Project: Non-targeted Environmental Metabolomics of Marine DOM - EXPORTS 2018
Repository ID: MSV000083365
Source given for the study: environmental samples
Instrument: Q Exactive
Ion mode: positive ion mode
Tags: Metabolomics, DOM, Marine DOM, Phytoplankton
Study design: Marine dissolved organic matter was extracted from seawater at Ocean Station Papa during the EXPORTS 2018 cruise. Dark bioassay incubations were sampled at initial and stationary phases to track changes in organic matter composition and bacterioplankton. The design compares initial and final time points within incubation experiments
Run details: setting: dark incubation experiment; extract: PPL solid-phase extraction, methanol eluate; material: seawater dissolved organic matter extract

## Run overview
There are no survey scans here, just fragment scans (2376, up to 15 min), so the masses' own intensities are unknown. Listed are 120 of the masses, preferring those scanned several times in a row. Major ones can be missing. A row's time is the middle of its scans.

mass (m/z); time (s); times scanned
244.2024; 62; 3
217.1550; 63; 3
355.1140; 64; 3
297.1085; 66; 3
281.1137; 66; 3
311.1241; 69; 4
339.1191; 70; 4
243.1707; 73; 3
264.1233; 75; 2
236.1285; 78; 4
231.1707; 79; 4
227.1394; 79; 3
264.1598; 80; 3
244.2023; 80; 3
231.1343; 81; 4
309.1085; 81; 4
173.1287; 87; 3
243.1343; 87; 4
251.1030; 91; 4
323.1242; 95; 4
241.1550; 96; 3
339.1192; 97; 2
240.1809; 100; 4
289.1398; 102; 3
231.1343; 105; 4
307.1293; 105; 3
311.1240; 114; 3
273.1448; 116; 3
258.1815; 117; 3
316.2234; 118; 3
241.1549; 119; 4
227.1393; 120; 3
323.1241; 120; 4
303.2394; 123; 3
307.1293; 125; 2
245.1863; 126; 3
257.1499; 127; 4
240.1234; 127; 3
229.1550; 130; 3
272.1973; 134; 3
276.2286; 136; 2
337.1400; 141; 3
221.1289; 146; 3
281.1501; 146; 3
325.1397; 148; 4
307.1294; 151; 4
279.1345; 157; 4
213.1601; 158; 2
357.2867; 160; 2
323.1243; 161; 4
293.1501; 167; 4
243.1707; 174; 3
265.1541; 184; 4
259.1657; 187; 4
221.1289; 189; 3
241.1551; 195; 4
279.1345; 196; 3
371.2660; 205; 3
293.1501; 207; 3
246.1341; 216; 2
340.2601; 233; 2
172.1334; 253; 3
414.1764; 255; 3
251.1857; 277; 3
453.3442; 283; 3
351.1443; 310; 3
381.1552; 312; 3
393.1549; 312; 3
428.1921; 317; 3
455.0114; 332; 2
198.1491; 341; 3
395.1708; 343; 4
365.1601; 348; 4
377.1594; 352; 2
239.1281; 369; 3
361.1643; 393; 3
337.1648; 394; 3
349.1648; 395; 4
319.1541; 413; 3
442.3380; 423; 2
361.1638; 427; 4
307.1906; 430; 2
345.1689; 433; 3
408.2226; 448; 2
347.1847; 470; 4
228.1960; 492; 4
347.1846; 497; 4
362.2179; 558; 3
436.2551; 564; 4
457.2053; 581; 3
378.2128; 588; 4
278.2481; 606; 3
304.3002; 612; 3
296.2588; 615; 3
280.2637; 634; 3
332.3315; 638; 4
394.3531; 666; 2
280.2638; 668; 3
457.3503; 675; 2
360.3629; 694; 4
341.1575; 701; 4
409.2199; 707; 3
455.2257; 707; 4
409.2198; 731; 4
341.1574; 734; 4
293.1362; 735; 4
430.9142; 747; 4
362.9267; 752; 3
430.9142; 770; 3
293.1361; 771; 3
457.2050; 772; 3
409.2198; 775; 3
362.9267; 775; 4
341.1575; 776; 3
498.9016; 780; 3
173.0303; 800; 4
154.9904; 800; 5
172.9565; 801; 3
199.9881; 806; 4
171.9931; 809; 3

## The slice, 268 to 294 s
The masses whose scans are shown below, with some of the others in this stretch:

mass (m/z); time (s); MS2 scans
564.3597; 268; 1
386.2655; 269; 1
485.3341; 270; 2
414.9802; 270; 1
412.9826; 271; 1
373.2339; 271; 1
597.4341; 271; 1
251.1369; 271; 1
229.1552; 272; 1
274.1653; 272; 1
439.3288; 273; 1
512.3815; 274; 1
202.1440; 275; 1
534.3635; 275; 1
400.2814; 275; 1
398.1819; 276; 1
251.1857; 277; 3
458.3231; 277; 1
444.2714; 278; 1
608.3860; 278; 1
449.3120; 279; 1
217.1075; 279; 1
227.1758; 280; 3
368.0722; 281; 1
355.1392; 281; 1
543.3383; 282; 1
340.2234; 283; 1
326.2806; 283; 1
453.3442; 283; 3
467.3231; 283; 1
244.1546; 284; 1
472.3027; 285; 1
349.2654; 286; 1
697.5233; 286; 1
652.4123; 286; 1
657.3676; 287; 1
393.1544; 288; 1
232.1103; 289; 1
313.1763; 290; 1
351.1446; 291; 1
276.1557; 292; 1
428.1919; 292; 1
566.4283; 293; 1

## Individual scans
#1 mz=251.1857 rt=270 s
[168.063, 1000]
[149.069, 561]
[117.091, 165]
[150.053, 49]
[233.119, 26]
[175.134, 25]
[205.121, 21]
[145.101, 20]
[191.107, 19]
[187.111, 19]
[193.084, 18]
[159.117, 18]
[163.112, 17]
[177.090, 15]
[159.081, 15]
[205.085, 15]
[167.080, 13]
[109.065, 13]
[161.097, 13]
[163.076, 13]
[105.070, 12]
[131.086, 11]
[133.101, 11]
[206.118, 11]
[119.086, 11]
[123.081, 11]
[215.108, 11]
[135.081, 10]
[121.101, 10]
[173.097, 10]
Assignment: The ion is C12H27O5+. This scan alone may not settle the call.

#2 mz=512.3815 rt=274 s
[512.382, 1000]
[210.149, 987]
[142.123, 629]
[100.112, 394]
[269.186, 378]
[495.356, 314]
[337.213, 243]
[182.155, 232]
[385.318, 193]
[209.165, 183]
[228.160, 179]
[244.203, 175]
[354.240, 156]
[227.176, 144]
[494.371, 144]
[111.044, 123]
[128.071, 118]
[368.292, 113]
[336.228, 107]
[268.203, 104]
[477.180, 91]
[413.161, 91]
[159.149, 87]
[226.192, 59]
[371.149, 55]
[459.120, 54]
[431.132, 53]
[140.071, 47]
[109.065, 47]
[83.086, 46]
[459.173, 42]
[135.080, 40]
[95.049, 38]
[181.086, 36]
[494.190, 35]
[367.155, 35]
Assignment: C26H50N5O5+; most likely C26H49N5O5 as [M+H]+. No structure assigned. Confidence 0.97.
Peaks: 512.382 C26H50N5O5+ precursor; 495.356 C26H47N4O5+ (loss of NH3); 494.371 C26H48N5O4+ (loss of H2O); 385.318 C20H41N4O3+; 368.292 C20H38N3O3+; 354.240 C20H34O5+•; 337.213 C18H29N2O4+; 336.228 C18H30N3O3+; 269.186 C14H25N2O3+; 268.203 C14H26N3O2+; 228.160 C12H22NO3+; 227.176 C12H23N2O2+; 226.192 C12H24N3O+; 210.149 C12H20NO2+; 209.165 C12H21N2O+; 182.155 C11H20NO+; 159.149 C8H19N2O+; 142.123 C8H16NO+; 140.071 C7H10NO2+; 135.080 C9H11O+; 128.071 C6H10NO2+; 111.044 C6H7O2+; 109.065 C7H9O+; 100.112 C6H14N+; 83.086 C6H11+

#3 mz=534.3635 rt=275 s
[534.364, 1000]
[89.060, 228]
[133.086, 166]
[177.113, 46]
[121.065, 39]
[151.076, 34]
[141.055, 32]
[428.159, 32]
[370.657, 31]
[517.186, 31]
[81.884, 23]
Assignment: Elutes with scan 2, and the two masses fit one molecule, C26H49N5O5, as [M+H]+ there and [M+Na]+ here. The ion is then C26H49N5NaO5+.
Peaks: 534.364 C26H49N5NaO5+ precursor; 151.076 C9H11O2+; 141.055 C7H9O3+; 121.065 C8H9O+

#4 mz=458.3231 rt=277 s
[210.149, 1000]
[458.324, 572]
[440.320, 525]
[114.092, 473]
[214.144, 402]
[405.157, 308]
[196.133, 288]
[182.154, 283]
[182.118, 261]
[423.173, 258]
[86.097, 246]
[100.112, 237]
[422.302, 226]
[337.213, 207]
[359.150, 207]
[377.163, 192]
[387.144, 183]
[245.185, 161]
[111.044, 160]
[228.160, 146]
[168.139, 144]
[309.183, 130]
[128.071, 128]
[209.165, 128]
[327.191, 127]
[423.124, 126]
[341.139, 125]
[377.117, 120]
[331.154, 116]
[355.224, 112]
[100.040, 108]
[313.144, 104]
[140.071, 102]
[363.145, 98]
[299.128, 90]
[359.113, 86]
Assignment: Neutral losses: 2 H2O to 422.302. Low-mass fragments fit 168.139 C10H18NO+, 140.071 C7H10NO2+, 128.071 C6H10NO2+, 114.092 C6H12NO+, 111.044 C6H7O2+, 100.112 C6H14N+, 100.040 C4H6NO2+, 86.097 C5H12N+.

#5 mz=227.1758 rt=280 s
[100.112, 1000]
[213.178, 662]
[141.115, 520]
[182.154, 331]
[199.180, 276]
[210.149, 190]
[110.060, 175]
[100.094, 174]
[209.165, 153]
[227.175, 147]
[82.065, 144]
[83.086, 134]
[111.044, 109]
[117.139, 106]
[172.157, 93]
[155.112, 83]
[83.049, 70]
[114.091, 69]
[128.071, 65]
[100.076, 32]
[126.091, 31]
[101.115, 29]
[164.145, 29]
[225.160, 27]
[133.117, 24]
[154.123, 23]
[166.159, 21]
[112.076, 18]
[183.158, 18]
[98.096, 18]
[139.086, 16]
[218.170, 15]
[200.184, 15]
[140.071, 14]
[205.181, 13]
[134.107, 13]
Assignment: Tentatively 1,8-diazacyclotetradecane-2,7-dione, O=C1CCCCC(=O)NCCCCCCN1 (C12H22N2O2, [M+H]+). Confidence 0.56.
Structure candidates for C12H22N2O2 [M+H]+, most likely first: 1,8-diazacyclotetradecane-2,7-dione, O=C1CCCCC(=O)NCCCCCCN1, p=56%; other, p=44%
Peaks: 227.175 C12H23N2O2+ precursor; 210.149 C12H20NO2+ (loss of NH3); 209.165 C12H21N2O+ (loss of H2O); 199.180 C11H23N2O+ (loss of CO); 182.154 C11H20NO+ (loss of CH3NO); 128.071 C6H10NO2+ (loss of C6H13N); 117.139 C6H17N2+; 114.091 C6H12NO+; 111.044 C6H7O2+; 110.060 C6H8NO+; 100.112 C6H14N+; 83.086 C6H11+; 83.049 C5H7O+; 82.065 C5H8N+

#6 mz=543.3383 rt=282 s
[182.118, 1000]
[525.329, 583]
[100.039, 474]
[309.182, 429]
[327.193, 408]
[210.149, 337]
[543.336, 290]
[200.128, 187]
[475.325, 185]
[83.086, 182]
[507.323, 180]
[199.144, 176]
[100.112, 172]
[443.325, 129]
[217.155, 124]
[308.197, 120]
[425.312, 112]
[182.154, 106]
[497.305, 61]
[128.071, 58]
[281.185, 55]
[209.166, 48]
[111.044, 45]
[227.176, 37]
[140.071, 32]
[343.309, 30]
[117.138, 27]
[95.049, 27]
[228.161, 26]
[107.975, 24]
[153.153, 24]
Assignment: C26H47N4O8+; most likely C26H46N4O8 as [M+H]+. No structure assigned. Confidence 0.98.
Peaks: 543.336 C26H47N4O8+ precursor; 525.329 C26H45N4O7+ (loss of H2O); 327.193 C16H27N2O5+; 309.182 C16H25N2O4+; 308.197 C16H26N3O3+; 281.185 C15H25N2O3+; 217.155 C10H21N2O3+; 210.149 C12H20NO2+; 209.166 C12H21N2O+; 200.128 C10H18NO3+; 199.144 C10H19N2O2+; 182.154 C11H20NO+; 182.118 C10H16NO2+; 128.071 C6H10NO2+; 111.044 C6H7O2+; 100.112 C6H14N+; 100.039 C4H6NO2+; 83.086 C6H11+

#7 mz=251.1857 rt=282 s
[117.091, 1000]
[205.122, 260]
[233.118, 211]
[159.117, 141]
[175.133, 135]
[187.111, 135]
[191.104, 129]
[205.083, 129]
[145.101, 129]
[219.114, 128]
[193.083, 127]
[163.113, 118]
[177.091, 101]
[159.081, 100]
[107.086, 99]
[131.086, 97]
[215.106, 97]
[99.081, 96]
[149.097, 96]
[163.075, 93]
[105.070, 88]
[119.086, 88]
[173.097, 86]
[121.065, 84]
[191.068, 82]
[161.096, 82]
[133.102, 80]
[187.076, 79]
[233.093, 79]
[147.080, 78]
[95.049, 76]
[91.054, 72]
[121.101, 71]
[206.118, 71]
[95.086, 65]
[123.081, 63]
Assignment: C12H27O5+; most likely C12H26O5 as [M+H]+. No structure assigned.

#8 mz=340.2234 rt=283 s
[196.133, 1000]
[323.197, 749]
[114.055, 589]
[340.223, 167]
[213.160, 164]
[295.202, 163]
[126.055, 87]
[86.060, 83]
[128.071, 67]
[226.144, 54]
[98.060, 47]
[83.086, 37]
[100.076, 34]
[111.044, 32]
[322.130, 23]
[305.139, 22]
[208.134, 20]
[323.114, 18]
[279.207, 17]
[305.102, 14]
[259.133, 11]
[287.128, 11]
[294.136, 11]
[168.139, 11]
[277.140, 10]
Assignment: Ion formula probably C17H30N3O4+. Confidence 0.85.
Peaks: 340.223 C17H30N3O4+ precursor; 323.197 C17H27N2O4+ (loss of NH3); 295.202 C16H27N2O3+ (loss of CH3NO); 226.144 C12H20NO3+; 213.160 C11H21N2O2+; 196.133 C11H18NO2+; 128.071 C6H10NO2+; 126.055 C6H8NO2+; 114.055 C5H8NO2+; 98.060 C5H8NO+; 86.060 C4H8NO+

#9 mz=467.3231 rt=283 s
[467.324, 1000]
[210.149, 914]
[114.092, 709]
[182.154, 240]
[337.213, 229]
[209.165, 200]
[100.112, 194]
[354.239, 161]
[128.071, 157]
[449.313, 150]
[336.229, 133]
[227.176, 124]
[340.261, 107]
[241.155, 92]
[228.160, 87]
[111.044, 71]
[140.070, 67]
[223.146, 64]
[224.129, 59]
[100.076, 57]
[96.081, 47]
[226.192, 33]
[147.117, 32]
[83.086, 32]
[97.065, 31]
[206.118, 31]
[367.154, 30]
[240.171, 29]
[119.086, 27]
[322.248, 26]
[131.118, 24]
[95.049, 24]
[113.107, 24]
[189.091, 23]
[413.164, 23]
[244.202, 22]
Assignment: C24H43N4O5+; most likely C24H42N4O5 as [M+H]+. No structure assigned. Confidence 0.82.
Peaks: 467.324 C24H43N4O5+ precursor; 449.313 C24H41N4O4+ (loss of H2O); 354.239 C18H32N3O4+; 337.213 C18H29N2O4+; 336.229 C18H30N3O3+; 241.155 C12H21N2O3+; 228.160 C12H22NO3+; 227.176 C12H23N2O2+; 224.129 C12H18NO3+; 210.149 C12H20NO2+; 209.165 C12H21N2O+; 182.154 C11H20NO+; 140.070 C7H10NO2+; 128.071 C6H10NO2+; 114.092 C6H12NO+; 111.044 C6H7O2+; 100.112 C6H14N+; 100.076 C5H10NO+; 96.081 C6H10N+

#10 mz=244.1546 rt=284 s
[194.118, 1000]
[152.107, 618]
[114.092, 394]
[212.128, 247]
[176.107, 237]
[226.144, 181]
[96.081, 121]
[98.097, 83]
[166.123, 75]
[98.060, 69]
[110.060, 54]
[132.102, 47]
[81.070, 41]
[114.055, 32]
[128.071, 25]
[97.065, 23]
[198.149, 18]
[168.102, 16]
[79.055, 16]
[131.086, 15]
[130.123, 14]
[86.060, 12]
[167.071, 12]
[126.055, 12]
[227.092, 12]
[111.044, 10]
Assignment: The ion is C12H22NO4+. Confidence 1.00. Likely class: Fatty Acyls.
Peaks: 226.144 C12H20NO3+ (loss of H2O); 212.128 C11H18NO3+ (loss of CH4O); 194.118 C11H16NO2+; 176.107 C11H14NO+; 166.123 C10H16NO+ (loss of C2H6O3); 152.107 C9H14NO+ (loss of C3H8O3); 132.102 C6H14NO2+; 114.092 C6H12NO+; 110.060 C6H8NO+; 98.097 C6H12N+; 98.060 C5H8NO+; 96.081 C6H10N+; 81.070 C6H9+

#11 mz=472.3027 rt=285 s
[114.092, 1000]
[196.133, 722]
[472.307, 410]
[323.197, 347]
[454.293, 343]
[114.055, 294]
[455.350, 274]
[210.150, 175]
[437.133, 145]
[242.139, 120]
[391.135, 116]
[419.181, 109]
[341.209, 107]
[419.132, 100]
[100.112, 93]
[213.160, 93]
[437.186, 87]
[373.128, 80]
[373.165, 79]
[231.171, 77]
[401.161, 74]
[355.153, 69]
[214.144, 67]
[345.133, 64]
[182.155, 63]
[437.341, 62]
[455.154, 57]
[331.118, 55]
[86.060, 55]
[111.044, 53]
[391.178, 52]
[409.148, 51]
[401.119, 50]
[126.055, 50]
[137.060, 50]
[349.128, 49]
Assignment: C23H42N3O7+; most likely C23H41N3O7 as [M+H]+. No structure assigned. Confidence 0.92.
Peaks: 472.307 C23H42N3O7+ precursor; 454.293 C23H40N3O6+ (loss of H2O); 323.197 C17H27N2O4+; 242.139 C12H20NO4+; 231.171 C11H23N2O3+; 214.144 C11H20NO3+; 213.160 C11H21N2O2+; 210.150 C12H20NO2+; 196.133 C11H18NO2+; 182.155 C11H20NO+; 137.060 C8H9O2+; 126.055 C6H8NO2+; 114.092 C6H12NO+; 114.055 C5H8NO2+; 111.044 C6H7O2+; 100.112 C6H14N+; 86.060 C4H8NO+

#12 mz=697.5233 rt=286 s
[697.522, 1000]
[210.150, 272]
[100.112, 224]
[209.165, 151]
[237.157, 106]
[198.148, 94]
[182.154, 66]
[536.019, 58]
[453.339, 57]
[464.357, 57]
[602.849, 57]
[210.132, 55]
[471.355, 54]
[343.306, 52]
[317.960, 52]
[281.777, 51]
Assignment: Low-mass fragments fit 100.112 C6H14N+.

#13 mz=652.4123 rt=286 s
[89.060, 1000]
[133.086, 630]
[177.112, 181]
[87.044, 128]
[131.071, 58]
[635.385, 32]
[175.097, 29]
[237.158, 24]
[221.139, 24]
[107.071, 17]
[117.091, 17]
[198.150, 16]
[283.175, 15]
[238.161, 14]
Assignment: Formula C28H58O15, ion [M+NH4]+. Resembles HO-PEG14-OH (OCCOCCOCCOCCOCCOCCOCCOCCOCCOCCOCCOCCOCCOCCO) but not peak for peak; possibly an isomer.
Peaks: 635.385 C28H59O15+ (loss of NH3); 221.139 C10H21O5+; 177.112 C8H17O4+; 175.097 C8H15O4+; 133.086 C6H13O3+; 131.071 C6H11O3+; 117.091 C6H13O2+; 89.060 C4H9O2+; 87.044 C4H7O2+

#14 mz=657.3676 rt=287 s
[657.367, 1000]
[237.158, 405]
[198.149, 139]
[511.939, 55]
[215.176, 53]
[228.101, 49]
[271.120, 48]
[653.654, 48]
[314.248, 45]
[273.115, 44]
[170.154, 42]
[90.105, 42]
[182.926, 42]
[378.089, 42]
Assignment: Elutes with scan 13, and together they fit one molecule, C28H58O15, as [M+NH4]+ there and [M+Na]+ here. So this ion is probably C28H58NaO15+.

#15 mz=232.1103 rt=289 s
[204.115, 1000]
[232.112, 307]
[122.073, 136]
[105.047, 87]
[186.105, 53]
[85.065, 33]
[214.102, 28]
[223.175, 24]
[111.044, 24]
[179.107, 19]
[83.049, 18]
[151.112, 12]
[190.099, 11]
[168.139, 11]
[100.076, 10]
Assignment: The ion is C11H19ClNO2+. Confidence 0.91.
Peaks: 232.112 C11H19ClNO2+ precursor; 204.115 C10H19ClNO+ (loss of CO); 186.105 C10H17ClN+ (loss of CH2O2); 122.073 C5H13ClN+; 105.047 C5H10Cl+

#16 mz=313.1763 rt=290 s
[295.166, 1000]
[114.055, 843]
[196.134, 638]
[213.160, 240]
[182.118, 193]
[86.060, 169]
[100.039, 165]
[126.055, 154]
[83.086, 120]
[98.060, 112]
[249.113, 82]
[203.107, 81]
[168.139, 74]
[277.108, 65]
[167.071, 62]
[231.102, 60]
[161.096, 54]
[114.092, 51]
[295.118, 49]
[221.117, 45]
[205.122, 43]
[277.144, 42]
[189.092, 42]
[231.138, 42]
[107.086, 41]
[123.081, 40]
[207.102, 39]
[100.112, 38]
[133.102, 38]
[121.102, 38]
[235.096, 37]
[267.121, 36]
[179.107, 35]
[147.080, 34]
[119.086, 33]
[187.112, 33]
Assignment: C15H25N2O5+; most likely C15H24N2O5 as [M+H]+. No structure assigned. Confidence 0.85.
Peaks: 295.166 C15H23N2O4+ (loss of H2O); 249.113 C14H17O4+; 231.102 C14H15O3+; 221.117 C13H17O3+ (loss of C2H8N2O2); 213.160 C11H21N2O2+; 205.122 C13H17O2+; 203.107 C13H15O2+; 196.134 C11H18NO2+; 189.092 C12H13O2+; 182.118 C10H16NO2+; 168.139 C10H18NO+; 167.071 C9H11O3+; 161.096 C11H13O+; 126.055 C6H8NO2+; 114.092 C6H12NO+; 114.055 C5H8NO2+; 107.086 C8H11+; 100.039 C4H6NO2+; 98.060 C5H8NO+; 86.060 C4H8NO+; 83.086 C6H11+

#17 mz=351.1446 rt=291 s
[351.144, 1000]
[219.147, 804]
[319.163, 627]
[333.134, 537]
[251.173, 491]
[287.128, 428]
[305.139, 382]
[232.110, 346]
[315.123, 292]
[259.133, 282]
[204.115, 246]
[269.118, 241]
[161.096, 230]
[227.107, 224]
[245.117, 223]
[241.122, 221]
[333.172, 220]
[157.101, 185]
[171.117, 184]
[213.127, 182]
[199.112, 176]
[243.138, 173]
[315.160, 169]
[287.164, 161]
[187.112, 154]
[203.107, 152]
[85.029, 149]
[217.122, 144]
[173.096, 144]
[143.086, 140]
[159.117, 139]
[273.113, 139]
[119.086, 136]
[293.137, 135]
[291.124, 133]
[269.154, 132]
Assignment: C18H23O7+; most likely C18H22O7 as [M+H]+. No structure assigned. Confidence 0.94.
Peaks: 351.144 C18H23O7+ precursor; 333.134 C18H21O6+ (loss of H2O); 315.123 C18H19O5+ (loss of 2 H2O); 305.139 C17H21O5+ (loss of CH2O2); 291.124 C16H19O5+ (loss of C2H4O2); 287.128 C17H19O4+ (loss of CH2O2 + H2O); 273.113 C16H17O4+ (loss of C2H6O3); 269.118 C17H17O3+; 259.133 C16H19O3+ (loss of C2H4O4); 245.117 C15H17O3+; 243.138 C16H19O2+; 241.122 C16H17O2+; 232.110 C14H16O3+•; 227.107 C15H15O2+; 217.122 C14H17O2+; 213.127 C15H17O+; 204.115 C13H16O2+•; 203.107 C13H15O2+; 199.112 C14H15O+; 187.112 C13H15O+; 173.096 C12H13O+; 171.117 C13H15+; 161.096 C11H13O+; 159.117 C12H15+; 157.101 C12H13+; 143.086 C11H11+; 119.086 C9H11+; 85.029 C4H5O2+

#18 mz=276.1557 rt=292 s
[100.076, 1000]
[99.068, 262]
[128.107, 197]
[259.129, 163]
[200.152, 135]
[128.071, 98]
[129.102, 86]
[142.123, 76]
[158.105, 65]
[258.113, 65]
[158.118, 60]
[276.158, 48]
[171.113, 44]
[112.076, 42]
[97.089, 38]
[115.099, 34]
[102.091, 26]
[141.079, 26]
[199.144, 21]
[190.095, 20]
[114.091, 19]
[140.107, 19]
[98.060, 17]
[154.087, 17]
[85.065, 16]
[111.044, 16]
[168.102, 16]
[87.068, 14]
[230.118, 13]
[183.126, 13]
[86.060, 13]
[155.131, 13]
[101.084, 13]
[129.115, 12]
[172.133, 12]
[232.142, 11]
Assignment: C11H22N3O5+; most likely C11H21N3O5 as [M+H]+. No structure assigned. Confidence 0.93.
Peaks: 276.158 C11H22N3O5+ precursor; 259.129 C11H19N2O5+ (loss of NH3); 171.113 C8H15N2O2+; 158.118 C8H16NO2+; 142.123 C8H16NO+; 129.102 C6H13N2O+; 128.107 C7H14NO+; 128.071 C6H10NO2+; 112.076 C6H10NO+; 100.076 C5H10NO+

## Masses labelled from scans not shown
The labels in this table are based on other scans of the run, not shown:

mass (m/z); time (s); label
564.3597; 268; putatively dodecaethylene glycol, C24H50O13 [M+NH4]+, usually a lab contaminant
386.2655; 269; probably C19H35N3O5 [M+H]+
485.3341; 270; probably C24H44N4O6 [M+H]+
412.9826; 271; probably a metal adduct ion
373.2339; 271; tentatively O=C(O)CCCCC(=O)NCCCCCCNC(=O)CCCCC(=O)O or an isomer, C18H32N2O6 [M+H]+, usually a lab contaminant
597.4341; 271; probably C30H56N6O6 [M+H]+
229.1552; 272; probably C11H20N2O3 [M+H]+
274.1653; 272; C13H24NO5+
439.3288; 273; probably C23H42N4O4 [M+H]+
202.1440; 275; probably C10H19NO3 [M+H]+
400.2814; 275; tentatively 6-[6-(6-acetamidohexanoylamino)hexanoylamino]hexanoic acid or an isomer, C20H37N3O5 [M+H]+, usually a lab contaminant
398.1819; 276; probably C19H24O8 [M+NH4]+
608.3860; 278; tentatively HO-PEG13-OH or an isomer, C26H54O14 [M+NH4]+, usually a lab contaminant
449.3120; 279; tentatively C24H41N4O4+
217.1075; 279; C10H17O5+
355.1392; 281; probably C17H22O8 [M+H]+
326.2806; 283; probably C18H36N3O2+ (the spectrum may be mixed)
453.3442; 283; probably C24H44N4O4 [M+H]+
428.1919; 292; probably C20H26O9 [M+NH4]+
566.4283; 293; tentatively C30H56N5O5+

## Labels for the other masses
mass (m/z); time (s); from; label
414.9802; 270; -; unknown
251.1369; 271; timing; probably [M+Na]+ of the molecule that gives 229.1552 (C11H20N2O3)
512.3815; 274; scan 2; probably C26H49N5O5 [M+H]+
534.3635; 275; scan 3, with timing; probably [M+Na]+ of the molecule that gives 512.3815 (C26H49N5O5)
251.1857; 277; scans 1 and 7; probably C12H26O5 [M+H]+
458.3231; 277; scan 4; unknown
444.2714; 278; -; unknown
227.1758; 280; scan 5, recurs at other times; tentatively 1,8-diazacyclotetradecane-2,7-dione, C12H22N2O2 [M+H]+, usually a lab contaminant (perhaps background, or a peak's tail)
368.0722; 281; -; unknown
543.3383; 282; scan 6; probably C26H46N4O8 [M+H]+
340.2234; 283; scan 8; tentatively C17H30N3O4+
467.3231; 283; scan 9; probably C24H42N4O5 [M+H]+
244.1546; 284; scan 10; C12H22NO4+
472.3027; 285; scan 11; probably C23H41N3O7 [M+H]+
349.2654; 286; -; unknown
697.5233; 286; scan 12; unknown
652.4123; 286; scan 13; tentatively HO-PEG14-OH or an isomer, C28H58O15 [M+NH4]+, usually a lab contaminant
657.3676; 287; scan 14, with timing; probably [M+Na]+ of the molecule that gives 652.4123 (tentatively HO-PEG14-OH or an isomer), usually a lab contaminant
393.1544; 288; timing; probably [M+H-H2O]+ of the molecule that gives 428.1919 (C20H26O9)
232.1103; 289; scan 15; C11H19ClNO2+
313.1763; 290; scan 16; probably C15H24N2O5 [M+H]+
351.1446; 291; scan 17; probably C18H22O7 [M+H]+
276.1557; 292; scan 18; probably C11H21N3O5 [M+H]+

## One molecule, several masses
- At 272 s, 2 masses probably come from one molecule, C11H20N2O3: 229.1552 [M+H]+ and 251.1369 [M+Na]+.
- At 274 s, 2 masses probably come from one molecule, C26H49N5O5: 512.3815 [M+H]+ and 534.3635 [M+Na]+.
- At 286 s, 2 masses probably come from one molecule, tentatively HO-PEG14-OH or an isomer (C28H58O15), usually a lab contaminant: 652.4123 [M+NH4]+ and 657.3676 [M+Na]+.
- At 292 s, 2 masses probably come from one molecule, C20H26O9: 428.1919 [M+NH4]+ and 393.1544 [M+H-H2O]+.